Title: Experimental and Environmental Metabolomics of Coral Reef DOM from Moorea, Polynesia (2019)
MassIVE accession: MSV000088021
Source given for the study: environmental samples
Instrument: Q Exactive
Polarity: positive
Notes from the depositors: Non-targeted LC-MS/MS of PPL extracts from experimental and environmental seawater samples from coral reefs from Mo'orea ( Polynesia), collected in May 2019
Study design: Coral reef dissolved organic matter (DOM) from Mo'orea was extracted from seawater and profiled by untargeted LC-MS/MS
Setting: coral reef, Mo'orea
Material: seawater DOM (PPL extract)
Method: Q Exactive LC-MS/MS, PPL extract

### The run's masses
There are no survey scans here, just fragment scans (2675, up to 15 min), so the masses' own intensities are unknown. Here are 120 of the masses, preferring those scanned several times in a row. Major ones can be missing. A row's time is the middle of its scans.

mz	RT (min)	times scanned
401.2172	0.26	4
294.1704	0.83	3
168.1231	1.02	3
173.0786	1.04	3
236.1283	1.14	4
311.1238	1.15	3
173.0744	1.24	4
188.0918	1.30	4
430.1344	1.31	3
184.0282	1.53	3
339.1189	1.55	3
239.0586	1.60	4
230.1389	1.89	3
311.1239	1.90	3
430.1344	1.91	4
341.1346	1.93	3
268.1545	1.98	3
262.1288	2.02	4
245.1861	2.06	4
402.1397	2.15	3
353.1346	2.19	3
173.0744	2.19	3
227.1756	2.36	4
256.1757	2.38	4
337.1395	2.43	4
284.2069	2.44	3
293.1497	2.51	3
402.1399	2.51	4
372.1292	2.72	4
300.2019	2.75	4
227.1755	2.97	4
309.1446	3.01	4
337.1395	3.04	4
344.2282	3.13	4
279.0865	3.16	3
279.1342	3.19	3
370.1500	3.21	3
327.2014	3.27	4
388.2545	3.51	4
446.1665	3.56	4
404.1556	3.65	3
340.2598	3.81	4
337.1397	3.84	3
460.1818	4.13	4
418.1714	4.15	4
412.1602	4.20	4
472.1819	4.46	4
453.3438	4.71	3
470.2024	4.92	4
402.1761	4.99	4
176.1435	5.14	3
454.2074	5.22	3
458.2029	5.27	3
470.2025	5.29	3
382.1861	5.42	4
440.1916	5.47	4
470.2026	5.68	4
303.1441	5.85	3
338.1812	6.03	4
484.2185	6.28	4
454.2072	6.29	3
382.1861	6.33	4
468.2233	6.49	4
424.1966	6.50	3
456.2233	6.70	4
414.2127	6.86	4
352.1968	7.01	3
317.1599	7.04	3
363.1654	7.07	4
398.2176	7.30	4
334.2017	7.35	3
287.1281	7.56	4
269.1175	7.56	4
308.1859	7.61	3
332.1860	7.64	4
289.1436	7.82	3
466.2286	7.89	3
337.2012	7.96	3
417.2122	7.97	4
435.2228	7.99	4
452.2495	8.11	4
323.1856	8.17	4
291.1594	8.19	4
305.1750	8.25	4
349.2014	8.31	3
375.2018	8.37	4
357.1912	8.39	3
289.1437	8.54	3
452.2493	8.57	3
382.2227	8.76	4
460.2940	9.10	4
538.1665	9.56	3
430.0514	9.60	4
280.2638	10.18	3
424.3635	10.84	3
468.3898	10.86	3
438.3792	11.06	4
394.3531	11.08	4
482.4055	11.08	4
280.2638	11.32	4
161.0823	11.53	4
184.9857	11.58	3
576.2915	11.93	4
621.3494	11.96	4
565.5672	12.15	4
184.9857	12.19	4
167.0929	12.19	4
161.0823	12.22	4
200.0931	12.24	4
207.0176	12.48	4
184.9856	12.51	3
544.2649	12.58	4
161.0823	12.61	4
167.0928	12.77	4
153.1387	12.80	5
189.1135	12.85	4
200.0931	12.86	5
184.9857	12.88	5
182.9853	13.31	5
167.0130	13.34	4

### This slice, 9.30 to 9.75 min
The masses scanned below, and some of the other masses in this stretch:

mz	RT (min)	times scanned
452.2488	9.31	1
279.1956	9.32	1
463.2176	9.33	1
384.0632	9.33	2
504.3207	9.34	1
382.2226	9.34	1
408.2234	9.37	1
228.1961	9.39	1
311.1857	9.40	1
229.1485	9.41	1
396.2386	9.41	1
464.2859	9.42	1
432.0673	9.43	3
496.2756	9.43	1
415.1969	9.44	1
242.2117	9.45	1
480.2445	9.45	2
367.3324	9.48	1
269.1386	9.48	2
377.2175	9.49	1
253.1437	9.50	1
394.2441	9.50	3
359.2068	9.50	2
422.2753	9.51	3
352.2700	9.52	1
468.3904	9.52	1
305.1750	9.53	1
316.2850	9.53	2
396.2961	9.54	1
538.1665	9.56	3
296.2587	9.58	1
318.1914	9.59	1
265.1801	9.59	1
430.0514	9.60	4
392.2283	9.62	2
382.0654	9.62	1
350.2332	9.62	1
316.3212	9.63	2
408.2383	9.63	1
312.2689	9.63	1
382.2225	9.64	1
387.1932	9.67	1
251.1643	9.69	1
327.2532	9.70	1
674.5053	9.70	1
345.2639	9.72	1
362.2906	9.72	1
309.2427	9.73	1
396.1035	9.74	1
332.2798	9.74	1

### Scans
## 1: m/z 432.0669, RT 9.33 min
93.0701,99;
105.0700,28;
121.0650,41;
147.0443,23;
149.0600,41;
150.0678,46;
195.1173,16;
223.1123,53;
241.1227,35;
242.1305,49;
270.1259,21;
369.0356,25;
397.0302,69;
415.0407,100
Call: Best ion formula, uncertain: C18H19BrN5O3+. (p = 0.65).
Annotated peaks: 93.0701 C7H9+ | 105.0700 C8H9+ | 121.0650 C8H9O+ | 147.0443 C9H7O2+ | 149.0600 C9H9O2+ | 150.0678 C9H10O2+• | 195.1173 C15H15+ | 369.0356 C17H14BrN4O+ loss of CH5NO2 | 397.0302 C18H14BrN4O2+ loss of H2O + NH3 | 415.0407 C18H16BrN4O3+ loss of NH3

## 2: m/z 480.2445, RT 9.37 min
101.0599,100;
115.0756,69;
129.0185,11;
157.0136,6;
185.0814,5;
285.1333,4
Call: Likely formula C21H34O11 ([M+NH4]+, ion C21H38NO11+). (p = 0.72). Class: Carboxylic acids and derivatives.
Annotated peaks: 101.0599 C5H9O2+ | 115.0756 C6H11O2+ | 129.0185 C5H5O4+ | 157.0136 C6H5O5+ | 185.0814 C9H13O4+

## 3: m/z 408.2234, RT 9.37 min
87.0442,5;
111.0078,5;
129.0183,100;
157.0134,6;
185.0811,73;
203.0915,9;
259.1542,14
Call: [M+NH4]+ of C18H30O9; a weak lead is CCCCOC(=O)CC(O)(CC(=O)OCC(=O)OCC)C(=O)OCCCC or something close to it. (p = 0.51). Class: Carboxylic acids and derivatives.
Annotated peaks: 87.0442 C4H7O2+ | 111.0078 C5H3O3+ | 129.0183 C5H5O4+ | 157.0134 C6H5O5+ | 185.0811 C9H13O4+ | 203.0915 C9H15O5+ | 259.1542 C13H23O5+ loss of C5H11NO4
Possible structures for C18H30O9 [M+NH4]+ (probability): CCCCOC(=O)CC(O)(CC(=O)OCC(=O)OCC)C(=O)OCCCC 0.09 | CCCCOC(=O)CC(O)(CC(=O)OCCCC)C(=O)OCC(=O)OCC 0.07 | CCCCOC(=O)CC(O)(CC(=O)OCCCC(=O)O)C(=O)OCCCC (in silico) 0.06 | CCCCOC(=O)CC(CC(=O)OCCCC)(OC(=O)OCC)C(=O)OC 0.04 | something else 0.74

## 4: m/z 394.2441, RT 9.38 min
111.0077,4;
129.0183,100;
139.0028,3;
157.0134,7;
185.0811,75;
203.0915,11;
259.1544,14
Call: Likely formula C18H32O8 ([M+NH4]+, ion C18H36NO8+). (p = 0.99). Class: Carboxylic acids and derivatives.
Annotated peaks: 111.0077 C5H3O3+ | 129.0183 C5H5O4+ | 157.0134 C6H5O5+ | 185.0811 C9H13O4+ | 203.0915 C9H15O5+ loss of C9H21NO3 | 259.1544 C13H23O5+ loss of C5H13NO3

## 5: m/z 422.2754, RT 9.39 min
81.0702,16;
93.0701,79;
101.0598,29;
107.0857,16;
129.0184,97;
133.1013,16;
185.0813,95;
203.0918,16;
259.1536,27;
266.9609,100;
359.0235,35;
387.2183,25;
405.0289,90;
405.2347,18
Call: Likely formula C20H36O8 ([M+NH4]+, ion C20H40NO8+). (p = 0.92). Class: Carboxylic acids and derivatives. A better scan would help confirm this.
Annotated peaks: 81.0702 C6H9+ | 93.0701 C7H9+ | 101.0598 C5H9O2+ | 107.0857 C8H11+ | 129.0184 C5H5O4+ | 133.1013 C10H13+ | 185.0813 C9H13O4+ | 203.0918 C9H15O5+ | 259.1536 C13H23O5+ loss of C7H17NO3

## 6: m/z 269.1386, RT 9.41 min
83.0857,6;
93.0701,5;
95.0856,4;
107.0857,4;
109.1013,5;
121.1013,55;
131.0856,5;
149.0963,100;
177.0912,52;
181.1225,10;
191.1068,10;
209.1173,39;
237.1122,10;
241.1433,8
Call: The ion is C14H21O5+. (p = 1.00).
Annotated peaks: 83.0857 C6H11+ loss of C8H10O5 | 93.0701 C7H9+ loss of C7H12O5 | 109.1013 C8H13+ loss of C6H8O5 | 121.1013 C9H13+ loss of C5H8O5 | 131.0856 C10H11+ loss of C4H10O5 | 149.0963 C10H13O+ loss of C4H8O4 | 177.0912 C11H13O2+ loss of C3H8O3 | 181.1225 C11H17O2+ loss of C3H4O3 | 191.1068 C12H15O2+ loss of C2H6O3 | 209.1173 C12H17O3+ loss of C2H4O2 | 237.1122 C13H17O4+ loss of CH4O | 241.1433 C13H21O4+ loss of CO

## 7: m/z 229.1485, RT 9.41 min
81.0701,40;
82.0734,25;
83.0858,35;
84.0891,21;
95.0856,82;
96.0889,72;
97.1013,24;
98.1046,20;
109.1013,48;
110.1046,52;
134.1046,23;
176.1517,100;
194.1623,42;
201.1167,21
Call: Mass differences fit C2H4 to 201.1167. Fragments with one fitting formula: 109.1013 C8H13+, 97.1013 C7H13+, 95.0856 C7H11+, 83.0858 C6H11+, 81.0701 C6H9+.

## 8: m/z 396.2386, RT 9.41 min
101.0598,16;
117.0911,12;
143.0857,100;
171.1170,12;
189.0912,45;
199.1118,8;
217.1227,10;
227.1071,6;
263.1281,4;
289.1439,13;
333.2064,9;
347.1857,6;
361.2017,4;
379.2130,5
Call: Likely formula C21H30O6 ([M+NH4]+, ion C21H34NO6+). (p = 0.85).
Annotated peaks: 101.0598 C5H9O2+ | 117.0911 C6H13O2+ | 143.0857 C11H11+ | 171.1170 C13H15+ | 189.0912 C12H13O2+ | 199.1118 C14H15O+ | 217.1227 C14H17O2+ loss of C7H17NO4 | 333.2064 C20H29O4+ loss of CH5NO2 | 347.1857 C20H27O5+ | 361.2017 C21H29O5+ loss of H2O + NH3 | 379.2130 C21H31O6+ loss of NH3

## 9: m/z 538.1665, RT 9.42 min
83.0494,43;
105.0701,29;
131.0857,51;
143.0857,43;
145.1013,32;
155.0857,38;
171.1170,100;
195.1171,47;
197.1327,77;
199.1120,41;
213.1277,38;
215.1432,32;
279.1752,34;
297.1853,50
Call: Fragments with one fitting formula: 171.1170 C13H15+, 155.0857 C12H11+, 145.1013 C11H13+, 143.0857 C11H11+, 131.0857 C10H11+, 105.0701 C8H9+, 83.0494 C5H7O+.

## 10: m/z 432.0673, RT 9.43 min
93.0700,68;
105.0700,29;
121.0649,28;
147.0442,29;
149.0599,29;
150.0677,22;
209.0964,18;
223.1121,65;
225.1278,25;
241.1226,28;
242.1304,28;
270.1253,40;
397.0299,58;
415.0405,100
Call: Best ion formula, uncertain: C18H19BrN5O3+. (p = 0.65).
Annotated peaks: 93.0700 C7H9+ | 105.0700 C8H9+ | 121.0649 C8H9O+ | 147.0442 C9H7O2+ | 149.0599 C9H9O2+ | 150.0677 C9H10O2+• | 209.0964 C15H13O+ | 397.0299 C18H14BrN4O2+ loss of H2O + NH3 | 415.0405 C18H16BrN4O3+ loss of NH3

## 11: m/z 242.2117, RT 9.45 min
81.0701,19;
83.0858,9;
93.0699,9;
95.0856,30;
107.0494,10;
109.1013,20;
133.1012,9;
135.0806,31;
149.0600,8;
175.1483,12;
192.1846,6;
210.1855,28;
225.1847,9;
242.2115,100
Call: The ion is C14H28NO2+. (p = 1.00).
Annotated peaks: 81.0701 C6H9+ loss of C8H19NO2 | 83.0858 C6H11+ loss of C8H17NO2 | 93.0699 C7H9+ | 95.0856 C7H11+ loss of C7H17NO2 | 107.0494 C7H7O+ | 109.1013 C8H13+ loss of C6H15NO2 | 133.1012 C10H13+ | 175.1483 C13H19+ | 210.1855 C13H24NO+ loss of CH4O | 225.1847 C14H25O2+ loss of NH3 | 242.2115 C14H28NO2+ (precursor)

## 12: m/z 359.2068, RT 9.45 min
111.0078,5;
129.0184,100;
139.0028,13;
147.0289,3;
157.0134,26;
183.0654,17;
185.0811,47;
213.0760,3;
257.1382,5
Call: Elutes with scan 4, and together they fit one molecule, C18H32O8, as [M+NH4]+ there and [M+H-H2O]+ here. The ion is then C18H31O7+.
Annotated peaks: 111.0078 C5H3O3+ | 129.0184 C5H5O4+ | 157.0134 C6H5O5+ | 183.0654 C9H11O4+ loss of C9H20O3 | 185.0811 C9H13O4+ loss of C9H18O3 | 257.1382 C13H21O5+ loss of C5H10O2

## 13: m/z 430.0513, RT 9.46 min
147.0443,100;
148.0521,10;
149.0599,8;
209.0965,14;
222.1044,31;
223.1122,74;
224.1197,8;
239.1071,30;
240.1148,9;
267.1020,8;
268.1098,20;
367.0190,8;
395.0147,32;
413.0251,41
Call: Mass differences fit NH3 to 413.0251, H2O + NH3 to 395.0147.

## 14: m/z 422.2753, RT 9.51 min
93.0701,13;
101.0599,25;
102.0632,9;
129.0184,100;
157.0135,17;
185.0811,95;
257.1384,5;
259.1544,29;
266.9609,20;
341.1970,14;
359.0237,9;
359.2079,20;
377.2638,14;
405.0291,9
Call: Likely formula C20H36O8 ([M+NH4]+, ion C20H40NO8+). (p = 0.95). Class: Carboxylic acids and derivatives.
Annotated peaks: 93.0701 C7H9+ | 101.0599 C5H9O2+ | 129.0184 C5H5O4+ | 157.0135 C6H5O5+ | 185.0811 C9H13O4+ | 259.1544 C13H23O5+ loss of C7H17NO3 | 341.1970 C18H29O6+ | 359.2079 C18H31O7+

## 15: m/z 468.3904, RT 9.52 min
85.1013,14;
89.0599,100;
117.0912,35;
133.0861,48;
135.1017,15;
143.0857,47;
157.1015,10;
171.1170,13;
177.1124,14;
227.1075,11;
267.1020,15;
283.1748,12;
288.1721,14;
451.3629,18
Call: Best ion formula, uncertain: C24H54NO7+. (p = 0.54).
Annotated peaks: 85.1013 C6H13+ | 117.0912 C6H13O2+ | 135.1017 C6H15O3+ | 143.0857 C11H11+ | 157.1015 C12H13+ | 171.1170 C13H15+ | 283.1748 C12H27O7+ loss of C12H27N | 451.3629 C24H51O7+ loss of NH3
Possible structures for C24H50O7 [M+NH4]+ (probability): Hexaethylene glycol monododecyl ether, CCCCCCCCCCCCOCCOCCOCCOCCOCCOCCO 0.37 | something else 0.63

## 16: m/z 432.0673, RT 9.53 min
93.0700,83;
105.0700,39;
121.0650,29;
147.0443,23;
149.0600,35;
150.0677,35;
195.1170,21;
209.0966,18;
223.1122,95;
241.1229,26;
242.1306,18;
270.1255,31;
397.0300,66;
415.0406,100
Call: Best ion formula, uncertain: C18H19BrN5O3+. (p = 0.65).
Annotated peaks: 93.0700 C7H9+ | 105.0700 C8H9+ | 121.0650 C8H9O+ | 147.0443 C9H7O2+ | 149.0600 C9H9O2+ | 150.0677 C9H10O2+• | 195.1170 C15H15+ | 209.0966 C15H13O+ | 397.0300 C18H14BrN4O2+ loss of H2O + NH3 | 415.0406 C18H16BrN4O3+ loss of NH3

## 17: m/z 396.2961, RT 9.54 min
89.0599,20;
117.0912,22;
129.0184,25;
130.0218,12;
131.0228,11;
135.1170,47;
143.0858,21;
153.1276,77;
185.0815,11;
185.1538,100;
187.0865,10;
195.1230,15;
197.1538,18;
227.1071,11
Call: Likely formula C19H38O7 ([M+NH4]+, ion C19H42NO7+). A better scan would help confirm this. (p = 0.88).
Annotated peaks: 89.0599 C4H9O2+ | 117.0912 C6H13O2+ | 129.0184 C5H5O4+ | 135.1170 C10H15+ | 143.0858 C11H11+ | 153.1276 C10H17O+ | 185.0815 C9H13O4+ | 185.1538 C11H21O2+ | 195.1230 C8H19O5+ | 197.1538 C12H21O2+

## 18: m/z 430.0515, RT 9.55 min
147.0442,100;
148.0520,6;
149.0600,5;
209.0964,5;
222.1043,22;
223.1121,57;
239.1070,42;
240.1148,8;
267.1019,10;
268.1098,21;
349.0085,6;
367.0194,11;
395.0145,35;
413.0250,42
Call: Mass differences fit NH3 to 413.0250, H2O + NH3 to 395.0145. Ranked ion formulas (unconfirmed): C21H17ClNO5S+, score 0.13.

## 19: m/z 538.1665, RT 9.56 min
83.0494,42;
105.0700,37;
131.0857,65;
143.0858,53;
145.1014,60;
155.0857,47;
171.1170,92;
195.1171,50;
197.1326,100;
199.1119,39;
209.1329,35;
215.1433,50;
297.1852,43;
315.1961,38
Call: Fragments with one fitting formula: 171.1170 C13H15+, 155.0857 C12H11+, 145.1014 C11H13+, 143.0858 C11H11+, 131.0857 C10H11+, 105.0700 C8H9+, 83.0494 C5H7O+.

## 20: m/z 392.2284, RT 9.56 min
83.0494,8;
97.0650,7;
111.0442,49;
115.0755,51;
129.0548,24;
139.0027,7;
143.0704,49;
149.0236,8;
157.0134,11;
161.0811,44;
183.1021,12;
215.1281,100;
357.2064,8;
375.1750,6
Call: Likely formula C18H30O8 ([M+NH4]+, ion C18H34NO8+). (p = 0.97).
Annotated peaks: 83.0494 C5H7O+ | 97.0650 C6H9O+ | 111.0442 C6H7O2+ | 115.0755 C6H11O2+ | 129.0548 C6H9O3+ | 143.0704 C7H11O3+ | 149.0236 C8H5O3+ | 157.0134 C6H5O5+ | 161.0811 C7H13O4+ | 183.1021 C10H15O3+ | 215.1281 C11H19O4+ loss of C7H15NO4
Possible structures for C18H30O8 [M+NH4]+ (probability): COC(=O)CCCCC(=O)OCCCCOC(=O)CCCCC(=O)OC 0.27 | something else 0.73

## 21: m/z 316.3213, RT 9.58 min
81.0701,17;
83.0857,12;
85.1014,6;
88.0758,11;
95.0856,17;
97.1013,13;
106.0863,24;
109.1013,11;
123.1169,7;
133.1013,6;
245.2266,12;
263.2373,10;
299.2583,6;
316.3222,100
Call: The ion is C19H42NO2+. (p = 0.91).
Annotated peaks: 81.0701 C6H9+ | 83.0857 C6H11+ | 85.1014 C6H13+ | 95.0856 C7H11+ | 97.1013 C7H13+ | 109.1013 C8H13+ | 123.1169 C9H15+ | 316.3222 C19H42NO2+ (precursor)

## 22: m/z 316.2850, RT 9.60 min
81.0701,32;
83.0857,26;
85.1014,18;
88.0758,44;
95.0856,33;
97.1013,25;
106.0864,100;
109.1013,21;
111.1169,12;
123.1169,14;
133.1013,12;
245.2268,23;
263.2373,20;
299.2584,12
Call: The ion is C18H38NO3+. (p = 0.99).
Annotated peaks: 81.0701 C6H9+ | 83.0857 C6H11+ | 85.1014 C6H13+ | 95.0856 C7H11+ | 97.1013 C7H13+ | 109.1013 C8H13+ | 111.1169 C8H15+ | 123.1169 C9H15+ | 133.1013 C10H13+ | 245.2268 C18H29+ | 263.2373 C18H31O+ loss of 2 H2O + NH3 | 299.2584 C18H35O3+ loss of NH3

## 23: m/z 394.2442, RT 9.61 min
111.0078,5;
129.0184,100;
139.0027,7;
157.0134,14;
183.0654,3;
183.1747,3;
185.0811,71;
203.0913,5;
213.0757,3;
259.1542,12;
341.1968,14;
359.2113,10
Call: Likely formula C18H32O8 ([M+NH4]+, ion C18H36NO8+). (p = 0.98). Class: Carboxylic acids and derivatives.
Annotated peaks: 111.0078 C5H3O3+ | 129.0184 C5H5O4+ | 157.0134 C6H5O5+ | 185.0811 C9H13O4+ | 203.0913 C9H15O5+ loss of C9H21NO3 | 259.1542 C13H23O5+ loss of C5H13NO3 | 341.1968 C18H29O6+ loss of 2 H2O + NH3

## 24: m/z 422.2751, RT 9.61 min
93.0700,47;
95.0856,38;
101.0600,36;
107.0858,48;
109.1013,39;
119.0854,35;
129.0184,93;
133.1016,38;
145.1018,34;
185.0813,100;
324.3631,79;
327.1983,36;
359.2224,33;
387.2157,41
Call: The ion is C20H40NO8+. (p = 0.97). Class: Carboxylic acids and derivatives. A better scan would help confirm this.
Annotated peaks: 93.0700 C7H9+ | 95.0856 C7H11+ | 101.0600 C5H9O2+ | 107.0858 C8H11+ | 109.1013 C8H13+ | 119.0854 C9H11+ | 129.0184 C5H5O4+ | 133.1016 C10H13+ | 145.1018 C11H13+ | 185.0813 C9H13O4+

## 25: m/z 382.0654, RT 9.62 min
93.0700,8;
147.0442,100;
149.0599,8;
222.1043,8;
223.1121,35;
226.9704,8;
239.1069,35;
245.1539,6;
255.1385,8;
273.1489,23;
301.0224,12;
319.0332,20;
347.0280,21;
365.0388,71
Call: Likely formula C17H17BrO4 ([M+NH4]+, ion C17H21BrNO4+). (p = 0.95).
Annotated peaks: 93.0700 C7H9+ | 147.0442 C9H7O2+ | 149.0599 C9H9O2+ | 223.1121 C16H15O+ | 226.9704 C9H8BrO2+ loss of C8H13NO2 | 239.1069 C16H15O2+ | 245.1539 C16H21O2+ loss of CBrNO2 | 255.1385 C17H19O2+ loss of H2BrNO2 | 273.1489 C17H21O3+ loss of BrNO | 301.0224 C16H14BrO+ | 319.0332 C16H16BrO2+ loss of CH5NO2 | 347.0280 C17H16BrO3+ loss of H2O + NH3 | 365.0388 C17H18BrO4+ loss of NH3

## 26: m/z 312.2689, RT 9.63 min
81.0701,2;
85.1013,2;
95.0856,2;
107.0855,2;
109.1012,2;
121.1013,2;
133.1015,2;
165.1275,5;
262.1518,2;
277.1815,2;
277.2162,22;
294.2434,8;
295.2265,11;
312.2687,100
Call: Fragments with one fitting formula: 133.1015 C10H13+, 121.1013 C9H13+, 109.1012 C8H13+, 107.0855 C8H11+, 95.0856 C7H11+, 85.1013 C6H13+, 81.0701 C6H9+.

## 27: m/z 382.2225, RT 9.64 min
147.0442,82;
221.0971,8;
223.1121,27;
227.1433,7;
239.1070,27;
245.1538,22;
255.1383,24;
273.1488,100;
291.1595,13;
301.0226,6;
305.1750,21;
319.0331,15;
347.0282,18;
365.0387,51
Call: Likely formula C20H28O6 ([M+NH4]+, ion C20H32NO6+). (p = 0.99).
Annotated peaks: 147.0442 C9H7O2+ | 245.1538 C16H21O2+ loss of C4H11NO4 | 255.1383 C17H19O2+ | 273.1488 C17H21O3+ | 291.1595 C17H23O4+ loss of C3H9NO2 | 305.1750 C18H25O4+ loss of C2H7NO2

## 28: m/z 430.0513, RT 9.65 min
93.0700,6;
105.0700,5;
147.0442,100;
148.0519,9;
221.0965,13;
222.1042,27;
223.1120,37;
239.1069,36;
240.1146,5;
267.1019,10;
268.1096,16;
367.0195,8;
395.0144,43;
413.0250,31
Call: Mass differences fit NH3 to 413.0250, H2O + NH3 to 395.0144. Fragments with one fitting formula: 93.0700 C7H9+.

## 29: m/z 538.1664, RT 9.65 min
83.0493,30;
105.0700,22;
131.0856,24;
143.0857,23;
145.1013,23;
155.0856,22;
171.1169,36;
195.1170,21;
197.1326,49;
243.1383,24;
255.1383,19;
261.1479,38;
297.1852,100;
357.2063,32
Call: Fragments with one fitting formula: 171.1169 C13H15+, 155.0856 C12H11+, 145.1013 C11H13+, 143.0857 C11H11+, 131.0856 C10H11+, 105.0700 C8H9+, 83.0493 C5H7O+.

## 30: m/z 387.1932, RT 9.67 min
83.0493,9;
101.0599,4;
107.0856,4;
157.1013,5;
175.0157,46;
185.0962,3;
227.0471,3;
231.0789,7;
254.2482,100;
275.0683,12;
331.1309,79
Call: Likely formula C21H26N2O5 ([M+H]+, ion C21H27N2O5+). Some main peaks are unassigned, so the spectrum may be mixed.

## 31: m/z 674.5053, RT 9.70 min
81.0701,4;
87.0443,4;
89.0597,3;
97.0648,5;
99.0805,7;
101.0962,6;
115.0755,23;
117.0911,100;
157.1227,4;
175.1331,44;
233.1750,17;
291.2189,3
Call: Tentatively PPG (11), CC(O)COC(C)COC(C)COC(C)COC(C)COC(C)COC(C)COC(C)COC(C)COC(C)COC(C)CO (C33H68O12, [M+NH4]+). (p = 0.70). Class: Organooxygen compounds.
Annotated peaks: 97.0648 C6H9O+ | 99.0805 C6H11O+ | 101.0962 C6H13O+ | 115.0755 C6H11O2+ | 117.0911 C6H13O2+ | 175.1331 C9H19O3+ | 233.1750 C12H25O4+
Possible structures for C33H68O12 [M+NH4]+ (probability): PPG (11), CC(O)COC(C)COC(C)COC(C)COC(C)COC(C)COC(C)COC(C)COC(C)COC(C)COC(C)CO 0.70 | something else 0.30

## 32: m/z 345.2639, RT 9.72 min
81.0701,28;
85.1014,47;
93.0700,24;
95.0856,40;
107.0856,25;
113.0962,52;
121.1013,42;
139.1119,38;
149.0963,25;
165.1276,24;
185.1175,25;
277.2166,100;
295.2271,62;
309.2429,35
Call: Tentatively the lipid FA 18:1;O3 methyl ester (C19H36O5, [M+H]+). (p = 0.54).
Annotated peaks: 81.0701 C6H9+ | 85.1014 C6H13+ | 93.0700 C7H9+ | 95.0856 C7H11+ | 107.0856 C8H11+ | 113.0962 C7H13O+ | 121.1013 C9H13+ | 139.1119 C9H15O+ | 149.0963 C10H13O+ | 165.1276 C11H17O+ | 185.1175 C10H17O3+ loss of C9H20O2 | 277.2166 C18H29O2+ | 295.2271 C18H31O3+ | 309.2429 C19H33O3+ loss of 2 H2O

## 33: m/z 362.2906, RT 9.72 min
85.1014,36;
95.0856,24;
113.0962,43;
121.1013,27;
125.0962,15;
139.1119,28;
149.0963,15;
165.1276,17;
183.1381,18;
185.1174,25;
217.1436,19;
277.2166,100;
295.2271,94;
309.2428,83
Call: Appears at about the same time as scan 32, and together they fit one molecule, C19H36O5, as [M+H]+ there and [M+NH4]+ here. Tentatively the lipid FA 18:1;O3 methyl ester (C19H36O5, [M+NH4]+). (p = 0.56).
Annotated peaks: 85.1014 C6H13+ | 95.0856 C7H11+ | 113.0962 C7H13O+ | 121.1013 C9H13+ | 125.0962 C8H13O+ | 139.1119 C9H15O+ | 149.0963 C10H13O+ | 165.1276 C11H17O+ | 183.1381 C11H19O2+ | 185.1174 C10H17O3+ | 217.1436 C11H21O4+ loss of C8H19NO | 277.2166 C18H29O2+ | 295.2271 C18H31O3+ | 309.2428 C19H33O3+ loss of 2 H2O + NH3

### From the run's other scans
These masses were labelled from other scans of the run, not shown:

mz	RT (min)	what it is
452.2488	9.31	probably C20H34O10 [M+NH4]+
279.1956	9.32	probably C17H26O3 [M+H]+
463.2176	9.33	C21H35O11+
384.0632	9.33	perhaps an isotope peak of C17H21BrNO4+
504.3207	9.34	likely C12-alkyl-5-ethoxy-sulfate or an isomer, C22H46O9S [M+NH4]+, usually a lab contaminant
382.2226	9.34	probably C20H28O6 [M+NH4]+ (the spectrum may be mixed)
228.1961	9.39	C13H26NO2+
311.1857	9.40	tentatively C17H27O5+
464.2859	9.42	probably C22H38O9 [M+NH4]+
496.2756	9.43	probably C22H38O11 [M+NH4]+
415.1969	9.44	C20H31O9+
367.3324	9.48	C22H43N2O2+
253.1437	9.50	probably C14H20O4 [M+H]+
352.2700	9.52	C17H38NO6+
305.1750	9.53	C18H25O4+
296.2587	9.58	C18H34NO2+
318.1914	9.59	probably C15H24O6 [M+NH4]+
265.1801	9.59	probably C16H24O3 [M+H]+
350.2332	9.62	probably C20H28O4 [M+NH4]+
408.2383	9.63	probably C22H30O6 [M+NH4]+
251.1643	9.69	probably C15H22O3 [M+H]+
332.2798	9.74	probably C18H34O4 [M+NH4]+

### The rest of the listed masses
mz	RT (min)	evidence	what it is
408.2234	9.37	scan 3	tentatively CCCCOC(=O)CC(O)(CC(=O)OCC(=O)OCC)C(=O)OCCCC or an isomer, C18H30O9 [M+NH4]+
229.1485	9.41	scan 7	no label
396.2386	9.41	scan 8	probably C21H30O6 [M+NH4]+
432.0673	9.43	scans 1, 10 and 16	tentatively C18H19BrN5O3+
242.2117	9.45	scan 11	C14H28NO2+
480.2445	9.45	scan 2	probably C21H34O11 [M+NH4]+
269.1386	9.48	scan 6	C14H21O5+
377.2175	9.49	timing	probably [M+H]+ of the molecule that gives 394.2441 (C18H32O8)
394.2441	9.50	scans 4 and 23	probably C18H32O8 [M+NH4]+
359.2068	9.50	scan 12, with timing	probably [M+H-H2O]+ of the molecule that gives 394.2441 (C18H32O8)
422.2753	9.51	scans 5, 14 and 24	probably C20H36O8 [M+NH4]+
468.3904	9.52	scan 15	tentatively C24H54NO7+
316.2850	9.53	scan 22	C18H38NO3+
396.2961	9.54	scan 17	probably C19H38O7 [M+NH4]+
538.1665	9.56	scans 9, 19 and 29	no label
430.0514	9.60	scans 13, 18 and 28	no label
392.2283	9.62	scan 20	probably C18H30O8 [M+NH4]+
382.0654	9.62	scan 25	probably C17H17BrO4 [M+NH4]+
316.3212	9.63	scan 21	C19H42NO2+
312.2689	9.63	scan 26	no label
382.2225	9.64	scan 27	probably C20H28O6 [M+NH4]+
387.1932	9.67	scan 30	probably C21H26N2O5 [M+H]+ (the spectrum may be mixed)
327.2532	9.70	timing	probably [M+H-H2O]+ of the molecule that gives 345.2639 (tentatively FA 18:1;O3 methyl ester)
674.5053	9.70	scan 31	tentatively PPG (11), C33H68O12 [M+NH4]+, usually a lab contaminant
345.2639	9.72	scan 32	tentatively FA 18:1;O3 methyl ester, C19H36O5 [M+H]+
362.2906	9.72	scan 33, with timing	probably [M+NH4]+ of the molecule that gives 345.2639 (tentatively FA 18:1;O3 methyl ester)
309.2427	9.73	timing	probably [M+H-2H2O]+ of the molecule that gives 345.2639 (tentatively FA 18:1;O3 methyl ester)
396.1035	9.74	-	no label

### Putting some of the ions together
- At 9.50 min, 3 masses probably come from one molecule, C18H32O8: 394.2441 [M+NH4]+, 377.2175 [M+H]+ and 359.2068 [M+H-H2O]+.
- At 9.72 min, 4 masses probably come from one molecule, tentatively FA 18:1;O3 methyl ester (C19H36O5): 345.2639 [M+H]+, 362.2906 [M+NH4]+, 327.2532 [M+H-H2O]+ and 309.2427 [M+H-2H2O]+.